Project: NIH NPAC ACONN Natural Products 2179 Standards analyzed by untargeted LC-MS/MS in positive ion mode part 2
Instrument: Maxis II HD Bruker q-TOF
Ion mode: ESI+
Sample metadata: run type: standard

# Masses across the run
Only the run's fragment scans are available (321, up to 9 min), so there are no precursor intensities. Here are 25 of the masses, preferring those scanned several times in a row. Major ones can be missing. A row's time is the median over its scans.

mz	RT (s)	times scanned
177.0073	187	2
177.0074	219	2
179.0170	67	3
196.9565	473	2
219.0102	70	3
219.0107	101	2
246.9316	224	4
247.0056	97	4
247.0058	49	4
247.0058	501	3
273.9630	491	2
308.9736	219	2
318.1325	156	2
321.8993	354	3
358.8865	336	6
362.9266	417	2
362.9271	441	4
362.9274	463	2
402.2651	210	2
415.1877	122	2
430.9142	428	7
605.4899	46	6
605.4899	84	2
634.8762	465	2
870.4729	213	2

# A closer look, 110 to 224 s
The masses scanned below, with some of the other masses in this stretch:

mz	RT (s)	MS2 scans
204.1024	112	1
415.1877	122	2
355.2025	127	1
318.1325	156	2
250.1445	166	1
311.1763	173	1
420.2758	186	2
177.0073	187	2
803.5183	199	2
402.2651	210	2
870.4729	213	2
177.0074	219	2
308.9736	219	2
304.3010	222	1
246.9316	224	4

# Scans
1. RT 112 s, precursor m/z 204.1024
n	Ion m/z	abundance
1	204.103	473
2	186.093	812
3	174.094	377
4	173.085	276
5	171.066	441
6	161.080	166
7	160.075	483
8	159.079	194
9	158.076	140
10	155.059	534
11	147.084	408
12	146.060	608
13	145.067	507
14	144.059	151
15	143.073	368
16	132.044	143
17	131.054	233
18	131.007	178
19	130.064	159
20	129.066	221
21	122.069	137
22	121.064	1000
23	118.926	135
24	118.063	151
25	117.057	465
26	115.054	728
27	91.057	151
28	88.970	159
Ion formula C12H14NO2+; adduct and structure open. (p = 0.99)

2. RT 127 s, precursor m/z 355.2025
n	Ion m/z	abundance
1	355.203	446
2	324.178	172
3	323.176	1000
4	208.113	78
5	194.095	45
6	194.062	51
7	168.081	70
Ion formula C21H27N2O3+; adduct and structure open. (p = 0.95)

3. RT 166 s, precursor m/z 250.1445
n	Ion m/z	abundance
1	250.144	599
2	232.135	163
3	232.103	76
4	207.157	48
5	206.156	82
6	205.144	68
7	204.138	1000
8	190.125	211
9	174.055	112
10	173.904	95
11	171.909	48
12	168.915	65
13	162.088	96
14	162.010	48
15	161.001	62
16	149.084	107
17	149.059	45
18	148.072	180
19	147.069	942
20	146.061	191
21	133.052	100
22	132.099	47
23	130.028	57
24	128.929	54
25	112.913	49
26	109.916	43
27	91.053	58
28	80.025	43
Fragment formulas: 204.138 C13H18NO+, 146.061 C9H8NO+. Ion formula C14H20NO3+; adduct and structure open. (p = 0.97)

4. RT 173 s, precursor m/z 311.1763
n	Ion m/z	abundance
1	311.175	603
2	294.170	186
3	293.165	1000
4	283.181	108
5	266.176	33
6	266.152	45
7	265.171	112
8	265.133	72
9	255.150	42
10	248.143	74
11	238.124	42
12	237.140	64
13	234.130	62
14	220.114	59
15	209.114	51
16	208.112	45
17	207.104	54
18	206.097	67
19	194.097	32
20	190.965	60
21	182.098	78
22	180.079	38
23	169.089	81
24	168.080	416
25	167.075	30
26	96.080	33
Likely formula C19H22N2O2 ([M+H]+, ion C19H23N2O2+). (p = 0.92)

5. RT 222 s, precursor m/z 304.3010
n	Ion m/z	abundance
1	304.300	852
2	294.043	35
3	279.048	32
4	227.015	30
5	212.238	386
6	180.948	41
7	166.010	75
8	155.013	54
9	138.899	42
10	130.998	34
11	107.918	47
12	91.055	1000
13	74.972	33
Ion formula C21H38N+; adduct and structure open. (p = 0.98) Likely class: Benzene and substituted derivatives.

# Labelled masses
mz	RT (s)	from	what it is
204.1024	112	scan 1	C12H14NO2+
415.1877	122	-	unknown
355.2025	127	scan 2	C21H27N2O3+
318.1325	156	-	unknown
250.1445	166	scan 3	C14H20NO3+
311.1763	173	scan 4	probably C19H22N2O2 [M+H]+
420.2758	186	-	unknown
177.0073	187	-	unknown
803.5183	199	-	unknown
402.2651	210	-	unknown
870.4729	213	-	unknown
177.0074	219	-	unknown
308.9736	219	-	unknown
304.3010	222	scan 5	C21H38N+
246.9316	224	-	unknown